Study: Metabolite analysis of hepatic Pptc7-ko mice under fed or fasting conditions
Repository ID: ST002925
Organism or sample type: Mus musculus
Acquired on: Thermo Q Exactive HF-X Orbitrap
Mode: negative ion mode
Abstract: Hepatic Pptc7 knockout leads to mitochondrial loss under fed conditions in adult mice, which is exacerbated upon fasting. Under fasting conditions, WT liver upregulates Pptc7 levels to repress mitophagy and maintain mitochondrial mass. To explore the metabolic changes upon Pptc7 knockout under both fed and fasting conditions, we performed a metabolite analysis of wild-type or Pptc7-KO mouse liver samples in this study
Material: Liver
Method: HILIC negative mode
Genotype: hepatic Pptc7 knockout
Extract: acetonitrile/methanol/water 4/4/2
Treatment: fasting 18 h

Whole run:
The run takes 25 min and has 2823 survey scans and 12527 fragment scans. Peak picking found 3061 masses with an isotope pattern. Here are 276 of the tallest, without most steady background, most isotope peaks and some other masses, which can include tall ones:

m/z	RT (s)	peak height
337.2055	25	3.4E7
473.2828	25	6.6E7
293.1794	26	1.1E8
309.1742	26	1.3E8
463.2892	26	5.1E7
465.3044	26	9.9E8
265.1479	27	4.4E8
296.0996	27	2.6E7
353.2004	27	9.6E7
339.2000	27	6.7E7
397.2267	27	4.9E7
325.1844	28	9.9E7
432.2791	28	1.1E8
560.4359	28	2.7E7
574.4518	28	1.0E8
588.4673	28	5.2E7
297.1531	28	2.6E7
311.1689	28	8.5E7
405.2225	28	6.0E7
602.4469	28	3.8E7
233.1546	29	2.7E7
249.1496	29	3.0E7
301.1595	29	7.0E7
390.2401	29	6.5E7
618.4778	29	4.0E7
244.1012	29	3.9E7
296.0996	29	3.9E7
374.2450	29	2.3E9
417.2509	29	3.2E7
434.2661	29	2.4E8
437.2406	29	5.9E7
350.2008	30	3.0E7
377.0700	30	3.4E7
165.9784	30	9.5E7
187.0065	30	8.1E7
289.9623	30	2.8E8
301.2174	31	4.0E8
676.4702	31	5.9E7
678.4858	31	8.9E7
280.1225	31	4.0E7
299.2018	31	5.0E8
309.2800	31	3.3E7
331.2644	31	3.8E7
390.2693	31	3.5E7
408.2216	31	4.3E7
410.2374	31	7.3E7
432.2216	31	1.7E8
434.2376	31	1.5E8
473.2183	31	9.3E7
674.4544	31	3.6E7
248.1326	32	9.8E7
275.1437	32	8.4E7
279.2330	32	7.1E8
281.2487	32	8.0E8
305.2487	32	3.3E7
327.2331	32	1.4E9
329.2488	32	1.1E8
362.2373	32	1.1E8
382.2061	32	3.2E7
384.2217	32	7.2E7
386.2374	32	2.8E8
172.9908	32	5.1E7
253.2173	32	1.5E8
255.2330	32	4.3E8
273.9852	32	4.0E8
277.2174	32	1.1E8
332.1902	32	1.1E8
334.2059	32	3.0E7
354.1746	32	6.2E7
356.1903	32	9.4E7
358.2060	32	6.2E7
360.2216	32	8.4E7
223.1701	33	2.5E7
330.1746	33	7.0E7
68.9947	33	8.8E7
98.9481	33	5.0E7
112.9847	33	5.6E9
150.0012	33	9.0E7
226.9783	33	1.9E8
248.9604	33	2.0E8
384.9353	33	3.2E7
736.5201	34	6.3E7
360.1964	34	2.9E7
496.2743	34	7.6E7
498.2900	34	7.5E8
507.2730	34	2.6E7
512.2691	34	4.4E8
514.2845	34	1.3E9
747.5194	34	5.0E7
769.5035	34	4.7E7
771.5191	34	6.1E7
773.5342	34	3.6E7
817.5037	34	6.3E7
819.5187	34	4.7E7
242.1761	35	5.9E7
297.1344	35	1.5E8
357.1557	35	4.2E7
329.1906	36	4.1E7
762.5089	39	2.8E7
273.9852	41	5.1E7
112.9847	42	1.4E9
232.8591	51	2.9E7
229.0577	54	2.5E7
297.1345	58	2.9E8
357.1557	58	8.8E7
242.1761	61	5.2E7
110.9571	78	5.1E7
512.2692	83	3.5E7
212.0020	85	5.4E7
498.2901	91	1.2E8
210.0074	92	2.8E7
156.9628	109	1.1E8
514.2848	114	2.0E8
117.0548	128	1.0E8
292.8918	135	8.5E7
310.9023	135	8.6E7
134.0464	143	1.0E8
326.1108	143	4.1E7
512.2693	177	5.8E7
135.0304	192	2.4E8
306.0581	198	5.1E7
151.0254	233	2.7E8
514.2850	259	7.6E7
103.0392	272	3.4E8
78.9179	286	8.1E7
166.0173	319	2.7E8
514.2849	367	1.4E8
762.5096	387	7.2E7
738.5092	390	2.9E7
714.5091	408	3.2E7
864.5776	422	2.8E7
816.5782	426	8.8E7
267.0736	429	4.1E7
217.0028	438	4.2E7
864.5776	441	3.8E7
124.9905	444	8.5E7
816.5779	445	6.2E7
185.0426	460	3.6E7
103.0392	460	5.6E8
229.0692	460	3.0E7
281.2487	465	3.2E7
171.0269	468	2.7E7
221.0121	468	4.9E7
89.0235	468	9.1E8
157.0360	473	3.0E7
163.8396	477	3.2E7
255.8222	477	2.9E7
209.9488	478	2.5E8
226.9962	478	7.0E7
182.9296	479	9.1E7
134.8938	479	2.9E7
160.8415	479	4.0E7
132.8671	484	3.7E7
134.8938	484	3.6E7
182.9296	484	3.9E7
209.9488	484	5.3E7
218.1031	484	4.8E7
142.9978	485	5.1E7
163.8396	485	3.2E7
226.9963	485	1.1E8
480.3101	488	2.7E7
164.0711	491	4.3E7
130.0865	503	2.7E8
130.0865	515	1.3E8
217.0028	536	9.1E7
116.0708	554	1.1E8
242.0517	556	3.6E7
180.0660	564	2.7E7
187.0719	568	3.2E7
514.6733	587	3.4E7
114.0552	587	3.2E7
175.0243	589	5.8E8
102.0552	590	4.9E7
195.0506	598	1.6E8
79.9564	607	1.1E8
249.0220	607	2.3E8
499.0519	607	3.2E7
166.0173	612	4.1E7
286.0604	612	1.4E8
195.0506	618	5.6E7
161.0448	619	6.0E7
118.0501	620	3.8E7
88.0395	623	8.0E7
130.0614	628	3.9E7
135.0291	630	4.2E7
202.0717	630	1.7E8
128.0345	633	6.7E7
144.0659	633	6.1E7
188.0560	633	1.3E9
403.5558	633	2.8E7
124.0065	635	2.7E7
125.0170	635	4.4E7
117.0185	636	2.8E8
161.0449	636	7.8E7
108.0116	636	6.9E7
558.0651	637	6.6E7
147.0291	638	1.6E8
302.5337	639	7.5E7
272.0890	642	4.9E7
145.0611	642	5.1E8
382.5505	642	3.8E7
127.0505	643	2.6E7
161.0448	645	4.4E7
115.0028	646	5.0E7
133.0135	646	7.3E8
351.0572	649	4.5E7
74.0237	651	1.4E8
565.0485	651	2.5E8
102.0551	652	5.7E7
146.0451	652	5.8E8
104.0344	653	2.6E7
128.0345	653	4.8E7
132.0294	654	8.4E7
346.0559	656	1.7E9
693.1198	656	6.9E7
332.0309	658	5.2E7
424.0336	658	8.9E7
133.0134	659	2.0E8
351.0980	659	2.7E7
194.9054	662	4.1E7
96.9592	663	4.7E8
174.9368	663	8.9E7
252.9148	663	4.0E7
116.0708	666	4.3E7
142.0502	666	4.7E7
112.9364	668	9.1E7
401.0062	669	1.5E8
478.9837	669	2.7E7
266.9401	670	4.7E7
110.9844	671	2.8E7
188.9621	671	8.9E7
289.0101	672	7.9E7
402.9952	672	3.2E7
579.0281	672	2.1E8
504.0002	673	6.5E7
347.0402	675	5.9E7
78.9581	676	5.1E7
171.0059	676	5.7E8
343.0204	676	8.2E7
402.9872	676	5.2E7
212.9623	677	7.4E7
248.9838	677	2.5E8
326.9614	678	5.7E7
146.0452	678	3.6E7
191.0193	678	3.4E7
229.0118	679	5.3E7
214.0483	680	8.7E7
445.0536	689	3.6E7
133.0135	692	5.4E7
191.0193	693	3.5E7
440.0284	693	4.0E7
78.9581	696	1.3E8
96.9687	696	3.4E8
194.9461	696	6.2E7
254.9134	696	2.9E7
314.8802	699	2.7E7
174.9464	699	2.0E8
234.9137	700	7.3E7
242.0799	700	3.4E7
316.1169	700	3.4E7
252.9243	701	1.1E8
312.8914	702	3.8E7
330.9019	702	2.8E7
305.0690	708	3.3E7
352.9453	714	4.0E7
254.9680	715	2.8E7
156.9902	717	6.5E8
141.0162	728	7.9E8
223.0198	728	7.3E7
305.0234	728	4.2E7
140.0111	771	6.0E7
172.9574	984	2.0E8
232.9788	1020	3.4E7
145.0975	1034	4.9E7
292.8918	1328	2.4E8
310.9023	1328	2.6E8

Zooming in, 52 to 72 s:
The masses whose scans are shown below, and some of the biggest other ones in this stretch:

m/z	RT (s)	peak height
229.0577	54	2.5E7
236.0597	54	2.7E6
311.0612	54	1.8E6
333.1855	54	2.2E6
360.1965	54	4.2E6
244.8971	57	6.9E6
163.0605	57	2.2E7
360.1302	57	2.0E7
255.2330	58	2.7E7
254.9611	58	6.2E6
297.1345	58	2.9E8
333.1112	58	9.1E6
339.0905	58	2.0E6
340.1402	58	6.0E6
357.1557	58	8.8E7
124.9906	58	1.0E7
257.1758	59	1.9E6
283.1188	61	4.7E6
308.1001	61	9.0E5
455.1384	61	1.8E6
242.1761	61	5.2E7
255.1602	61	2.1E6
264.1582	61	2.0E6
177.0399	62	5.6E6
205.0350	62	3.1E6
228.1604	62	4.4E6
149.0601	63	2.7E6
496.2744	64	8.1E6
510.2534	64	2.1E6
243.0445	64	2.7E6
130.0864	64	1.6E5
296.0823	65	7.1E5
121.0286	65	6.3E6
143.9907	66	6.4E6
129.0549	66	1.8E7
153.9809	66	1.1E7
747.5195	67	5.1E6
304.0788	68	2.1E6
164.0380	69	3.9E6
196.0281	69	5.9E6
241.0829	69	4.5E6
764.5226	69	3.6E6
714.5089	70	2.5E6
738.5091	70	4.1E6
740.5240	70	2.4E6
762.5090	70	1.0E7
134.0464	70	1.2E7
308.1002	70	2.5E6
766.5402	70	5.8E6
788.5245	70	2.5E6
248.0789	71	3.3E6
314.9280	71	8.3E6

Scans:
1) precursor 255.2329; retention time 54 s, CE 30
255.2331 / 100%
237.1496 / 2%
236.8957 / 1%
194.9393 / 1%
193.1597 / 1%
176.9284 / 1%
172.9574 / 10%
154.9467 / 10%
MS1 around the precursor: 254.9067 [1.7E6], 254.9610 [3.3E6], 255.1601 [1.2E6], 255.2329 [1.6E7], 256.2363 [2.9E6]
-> Likely formula C16H32O2 ([M-H]-, ion C16H31O2-).

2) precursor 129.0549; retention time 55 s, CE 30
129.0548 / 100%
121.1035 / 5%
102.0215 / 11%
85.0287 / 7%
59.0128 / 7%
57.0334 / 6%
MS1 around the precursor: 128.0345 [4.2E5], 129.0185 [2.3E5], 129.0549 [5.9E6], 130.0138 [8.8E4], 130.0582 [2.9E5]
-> Assigned ions: 85.0287 C4H5O2-, 59.0128 C2H3O2-, 57.0334 C3H5O-. Likely formula C6H10O3 ([M-H]-, ion C6H9O3-).
Structure candidates for C6H10O3 [M-H]-, most likely first:
4-Acetylbutyric acid, CC(=O)CCCC(=O)O, p=0.28
not listed, p=0.72

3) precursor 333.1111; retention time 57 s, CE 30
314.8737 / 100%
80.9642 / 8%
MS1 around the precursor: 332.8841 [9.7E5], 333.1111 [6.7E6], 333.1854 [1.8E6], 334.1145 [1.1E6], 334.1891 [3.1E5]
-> The ion is C15H22ClO6-. Another ion of the same compound would help confirm this.

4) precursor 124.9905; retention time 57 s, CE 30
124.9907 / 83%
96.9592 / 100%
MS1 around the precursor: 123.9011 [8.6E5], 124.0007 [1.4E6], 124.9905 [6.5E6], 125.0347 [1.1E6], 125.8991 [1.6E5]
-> Losses from the precursor: C2H4 to 96.9592. Likely formula C2H6O4S ([M-H]-, ion C2H5O4S-).
Structure candidates for C2H6O4S [M-H]-, most likely first:
Isethionic acid, O=S(=O)(O)CCO, p=0.48
Ethyl sulfate, CCOS(=O)(=O)O, p=0.18
not listed, p=0.34

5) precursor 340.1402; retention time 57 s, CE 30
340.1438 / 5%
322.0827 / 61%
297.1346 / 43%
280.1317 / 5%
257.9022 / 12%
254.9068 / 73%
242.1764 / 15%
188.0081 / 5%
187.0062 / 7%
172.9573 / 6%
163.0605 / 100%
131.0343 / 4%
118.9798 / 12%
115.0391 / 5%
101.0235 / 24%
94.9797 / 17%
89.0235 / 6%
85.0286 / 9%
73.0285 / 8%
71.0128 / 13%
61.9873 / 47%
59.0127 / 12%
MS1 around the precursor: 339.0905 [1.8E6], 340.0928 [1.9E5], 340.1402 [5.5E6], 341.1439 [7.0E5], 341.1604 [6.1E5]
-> Unknown.

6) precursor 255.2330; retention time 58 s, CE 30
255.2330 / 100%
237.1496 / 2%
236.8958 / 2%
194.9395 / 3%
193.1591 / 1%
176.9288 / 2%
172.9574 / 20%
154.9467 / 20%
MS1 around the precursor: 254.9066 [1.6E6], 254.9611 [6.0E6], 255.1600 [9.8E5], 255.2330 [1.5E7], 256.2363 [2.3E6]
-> Likely formula C16H32O2 ([M-H]-, ion C16H31O2-).

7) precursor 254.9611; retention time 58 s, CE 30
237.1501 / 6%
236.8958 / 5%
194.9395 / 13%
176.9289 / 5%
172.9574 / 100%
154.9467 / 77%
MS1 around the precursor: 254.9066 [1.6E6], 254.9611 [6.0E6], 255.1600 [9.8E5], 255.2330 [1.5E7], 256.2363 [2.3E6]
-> Reads as inorganic or metal-containing ion. The spectrum may be mixed.

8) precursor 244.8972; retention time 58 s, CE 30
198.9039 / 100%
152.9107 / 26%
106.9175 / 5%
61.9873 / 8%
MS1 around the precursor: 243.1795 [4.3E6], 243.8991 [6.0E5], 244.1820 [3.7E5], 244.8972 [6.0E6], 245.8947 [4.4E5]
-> Reads as inorganic or metal-containing ion.

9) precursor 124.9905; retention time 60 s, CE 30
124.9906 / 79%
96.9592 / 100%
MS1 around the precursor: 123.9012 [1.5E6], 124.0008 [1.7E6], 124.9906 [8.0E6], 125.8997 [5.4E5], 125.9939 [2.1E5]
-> Losses from the precursor: C2H4 to 96.9592. Likely formula C2H6O4S ([M-H]-, ion C2H5O4S-).
Structure candidates for C2H6O4S [M-H]-, most likely first:
Isethionic acid, O=S(=O)(O)CCO, p=0.48
Ethyl sulfate, CCOS(=O)(=O)O, p=0.18
not listed, p=0.34

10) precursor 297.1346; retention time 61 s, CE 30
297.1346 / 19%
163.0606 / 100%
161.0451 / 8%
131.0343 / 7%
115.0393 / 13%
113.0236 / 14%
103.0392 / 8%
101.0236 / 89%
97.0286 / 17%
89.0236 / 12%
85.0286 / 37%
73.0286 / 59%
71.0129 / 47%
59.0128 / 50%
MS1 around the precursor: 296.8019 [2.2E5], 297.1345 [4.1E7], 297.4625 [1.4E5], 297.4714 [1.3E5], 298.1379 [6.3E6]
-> Elutes with scan 3, and together they fit one molecule, C15H22O6, as [M+Cl]- there and [M-H]- here. So this ion is probably C15H21O6-.

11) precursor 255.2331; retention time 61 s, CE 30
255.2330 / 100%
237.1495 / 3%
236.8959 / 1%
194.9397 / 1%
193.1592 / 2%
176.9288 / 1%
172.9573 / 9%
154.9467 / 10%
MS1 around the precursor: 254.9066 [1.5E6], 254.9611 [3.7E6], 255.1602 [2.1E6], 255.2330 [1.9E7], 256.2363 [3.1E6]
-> Likely formula C16H32O2 ([M-H]-, ion C16H31O2-).

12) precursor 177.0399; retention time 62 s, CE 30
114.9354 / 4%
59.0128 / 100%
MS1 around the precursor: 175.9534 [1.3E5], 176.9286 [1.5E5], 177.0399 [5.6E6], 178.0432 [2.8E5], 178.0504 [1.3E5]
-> Ion formula probably C6H9O6-.

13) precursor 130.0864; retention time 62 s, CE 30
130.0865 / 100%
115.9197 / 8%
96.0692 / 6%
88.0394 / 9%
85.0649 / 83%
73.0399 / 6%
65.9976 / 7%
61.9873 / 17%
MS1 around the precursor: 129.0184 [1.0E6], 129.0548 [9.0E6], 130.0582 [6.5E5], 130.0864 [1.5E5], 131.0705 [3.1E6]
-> Losses from the precursor: CH3NO to 85.0649. Peaks explained: 88.0394 C3H6NO2-, 85.0649 C5H9O-. Ion formula probably C6H12NO2-. The spectrum may be mixed.

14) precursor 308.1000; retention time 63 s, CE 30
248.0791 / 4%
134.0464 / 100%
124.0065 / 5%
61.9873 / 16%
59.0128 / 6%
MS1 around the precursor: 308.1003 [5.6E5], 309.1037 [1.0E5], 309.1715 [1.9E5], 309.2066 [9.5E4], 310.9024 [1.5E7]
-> The ion is C12H14N5O5-.

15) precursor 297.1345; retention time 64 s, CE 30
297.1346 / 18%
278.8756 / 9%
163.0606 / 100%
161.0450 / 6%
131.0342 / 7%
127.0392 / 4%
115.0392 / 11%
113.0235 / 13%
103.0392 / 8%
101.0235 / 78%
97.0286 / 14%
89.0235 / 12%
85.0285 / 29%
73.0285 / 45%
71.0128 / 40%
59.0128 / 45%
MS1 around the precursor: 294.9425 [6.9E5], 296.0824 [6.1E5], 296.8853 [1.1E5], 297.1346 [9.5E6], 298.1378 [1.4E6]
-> Comes out with scan 3, and the two masses fit one molecule, C15H22O6, as [M+Cl]- there and [M-H]- here. The ion is then C15H21O6-.

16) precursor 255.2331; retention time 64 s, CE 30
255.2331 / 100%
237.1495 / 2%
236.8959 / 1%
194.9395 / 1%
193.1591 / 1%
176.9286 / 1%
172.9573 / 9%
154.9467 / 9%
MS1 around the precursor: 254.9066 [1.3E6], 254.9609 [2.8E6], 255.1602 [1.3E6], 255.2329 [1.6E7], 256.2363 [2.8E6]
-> Likely formula C16H32O2 ([M-H]-, ion C16H31O2-).

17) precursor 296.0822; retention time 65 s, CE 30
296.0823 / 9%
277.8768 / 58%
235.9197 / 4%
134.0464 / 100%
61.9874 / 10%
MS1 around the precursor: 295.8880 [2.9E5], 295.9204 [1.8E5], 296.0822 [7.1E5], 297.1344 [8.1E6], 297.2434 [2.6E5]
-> Tentatively 5'-methylthioadenosine, CSCC1OC(n2cnc3c(N)ncnc32)C(O)C1O or a related isomer (C11H15N5O3S, [M-H]-).
Structure candidates for C11H15N5O3S [M-H]-, most likely first:
5'-methylthioadenosine, CSCC1OC(n2cnc3c(N)ncnc32)C(O)C1O, p=0.39
not listed, p=0.61

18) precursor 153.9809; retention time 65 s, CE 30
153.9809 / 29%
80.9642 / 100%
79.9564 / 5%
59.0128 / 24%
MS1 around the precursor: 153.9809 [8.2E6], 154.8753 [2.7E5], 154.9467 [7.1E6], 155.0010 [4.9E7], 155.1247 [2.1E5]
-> Likely formula C2H5NO5S ([M-H]-, ion C2H4NO5S-).
Structure candidates for C2H5NO5S [M-H]-, most likely first:
[(Z)-2-hydroxyethenyl] N-hydroxysulfamate, O=S(=O)(NO)OC=CO, p=0.09
2-amino-2-sulfoacetic acid, NC(C(=O)O)S(=O)(=O)O, p=0.07
3-(aminomethyl)dioxirane-3-sulfonic acid, NCC1(S(=O)(=O)O)OO1, p=0.07
(2-amino-2-oxoethyl) hydrogen sulfate, NC(=O)COS(=O)(=O)O, p=0.06
2-amino-1-hydroxy-2-oxoethanesulfonic acid, NC(=O)C(O)S(=O)(=O)O, p=0.04
not listed, p=0.67

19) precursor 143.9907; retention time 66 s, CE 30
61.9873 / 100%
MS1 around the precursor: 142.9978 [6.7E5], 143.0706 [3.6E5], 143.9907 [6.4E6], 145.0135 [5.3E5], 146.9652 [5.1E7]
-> Reads as inorganic or metal-containing ion.

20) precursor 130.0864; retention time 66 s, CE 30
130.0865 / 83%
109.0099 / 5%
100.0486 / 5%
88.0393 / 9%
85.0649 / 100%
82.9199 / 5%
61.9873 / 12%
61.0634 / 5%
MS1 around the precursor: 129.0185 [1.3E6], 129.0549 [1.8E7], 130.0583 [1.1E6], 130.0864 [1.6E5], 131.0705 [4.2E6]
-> Losses from the precursor: CH3NO to 85.0649. Fragment formulas: 88.0393 C3H6NO2-, 85.0649 C5H9O-. Ion formula probably C6H12NO2-. The spectrum may be mixed.

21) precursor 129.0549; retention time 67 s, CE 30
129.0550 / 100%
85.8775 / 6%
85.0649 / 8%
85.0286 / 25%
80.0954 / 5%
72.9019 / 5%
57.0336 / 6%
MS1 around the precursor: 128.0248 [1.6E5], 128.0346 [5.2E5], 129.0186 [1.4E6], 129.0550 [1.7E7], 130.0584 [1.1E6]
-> Losses from the precursor: CO2 to 85.0649. Likely formula C6H10O3 ([M-H]-, ion C6H9O3-).
Structure candidates for C6H10O3 [M-H]-, most likely first:
4-hydroxy-2-methylidenepentanoic acid, C=C(CC(C)O)C(=O)O, p=0.06
2,4-dimethyloxetane-2-carboxylic acid, CC1CC(C)(C(=O)O)O1, p=0.05
not listed, p=0.89

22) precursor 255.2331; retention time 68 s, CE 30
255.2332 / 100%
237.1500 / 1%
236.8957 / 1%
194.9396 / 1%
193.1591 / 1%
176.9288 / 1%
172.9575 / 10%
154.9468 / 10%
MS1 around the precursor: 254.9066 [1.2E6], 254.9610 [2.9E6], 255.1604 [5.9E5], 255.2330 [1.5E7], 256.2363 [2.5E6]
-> Likely formula C16H32O2 ([M-H]-, ion C16H31O2-).

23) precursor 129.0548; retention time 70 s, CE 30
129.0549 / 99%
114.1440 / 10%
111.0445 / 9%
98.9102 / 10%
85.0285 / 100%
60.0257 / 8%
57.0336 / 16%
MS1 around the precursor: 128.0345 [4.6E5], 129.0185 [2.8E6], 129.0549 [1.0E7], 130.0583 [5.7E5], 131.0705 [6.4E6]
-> Likely formula C6H10O3 ([M-H]-, ion C6H9O3-).

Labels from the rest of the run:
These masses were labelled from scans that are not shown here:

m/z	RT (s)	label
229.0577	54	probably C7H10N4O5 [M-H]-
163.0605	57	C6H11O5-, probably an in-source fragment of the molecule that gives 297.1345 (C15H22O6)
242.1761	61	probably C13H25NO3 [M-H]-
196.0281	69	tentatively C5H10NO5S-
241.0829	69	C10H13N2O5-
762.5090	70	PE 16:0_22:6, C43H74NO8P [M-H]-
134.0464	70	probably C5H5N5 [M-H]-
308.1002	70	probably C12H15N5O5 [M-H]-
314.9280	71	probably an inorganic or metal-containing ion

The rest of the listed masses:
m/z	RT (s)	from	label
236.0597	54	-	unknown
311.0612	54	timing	probably [M-H+CH3COONa]- of the molecule that gives 229.0577 (C7H10N4O5)
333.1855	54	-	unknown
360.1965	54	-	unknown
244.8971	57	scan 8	probably an inorganic or metal-containing ion
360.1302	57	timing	probably [M+NO3]- of the molecule that gives 297.1345 (C15H22O6)
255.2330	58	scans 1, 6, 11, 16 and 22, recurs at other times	probably C16H32O2 [M-H]- (perhaps background, or a peak's tail)
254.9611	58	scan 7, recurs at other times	probably an inorganic or metal-containing ion (perhaps background, or a peak's tail)
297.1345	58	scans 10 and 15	probably C15H22O6 [M-H]-
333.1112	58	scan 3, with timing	probably [M+Cl]- of the molecule that gives 297.1345 (C15H22O6)
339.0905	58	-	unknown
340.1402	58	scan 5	unknown
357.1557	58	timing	probably [M+CH3COO]- of the molecule that gives 297.1345 (C15H22O6)
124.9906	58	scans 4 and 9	probably C2H6O4S [M-H]-
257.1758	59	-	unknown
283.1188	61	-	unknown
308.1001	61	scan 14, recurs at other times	C12H14N5O5- (perhaps background, or a peak's tail)
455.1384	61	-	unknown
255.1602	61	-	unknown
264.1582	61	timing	probably [M+Na-2H]- of the molecule that gives 242.1761 (C13H25NO3)
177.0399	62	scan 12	tentatively C6H9O6-
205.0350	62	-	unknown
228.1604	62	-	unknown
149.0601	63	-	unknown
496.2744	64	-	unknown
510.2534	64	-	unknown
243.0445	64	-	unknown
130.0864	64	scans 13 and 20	tentatively C6H12NO2- (the spectrum may be mixed)
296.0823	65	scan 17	tentatively 5'-methylthioadenosine or an isomer, C11H15N5O3S [M-H]-
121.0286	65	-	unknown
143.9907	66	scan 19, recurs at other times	probably an inorganic or metal-containing ion (perhaps background, or a peak's tail)
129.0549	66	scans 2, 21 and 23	probably C6H10O3 [M-H]-
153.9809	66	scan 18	probably C2H5NO5S [M-H]-
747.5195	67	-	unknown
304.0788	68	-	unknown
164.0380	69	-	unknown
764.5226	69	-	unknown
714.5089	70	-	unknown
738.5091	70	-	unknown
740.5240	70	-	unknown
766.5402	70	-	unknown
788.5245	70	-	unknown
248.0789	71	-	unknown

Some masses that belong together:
- At 54 s, 2 masses probably come from one molecule, C7H10N4O5: 229.0577 [M-H]- and 311.0612 [M-H+CH3COONa]-.
- At 58 s, 5 masses probably come from one molecule, C15H22O6: 297.1345 [M-H]-, 357.1557 [M+CH3COO]-, 333.1112 [M+Cl]-, 360.1302 [M+NO3]- and 163.0605 fragment.
- At 61 s, 2 masses probably come from one molecule, C13H25NO3: 242.1761 [M-H]- and 264.1582 [M+Na-2H]-.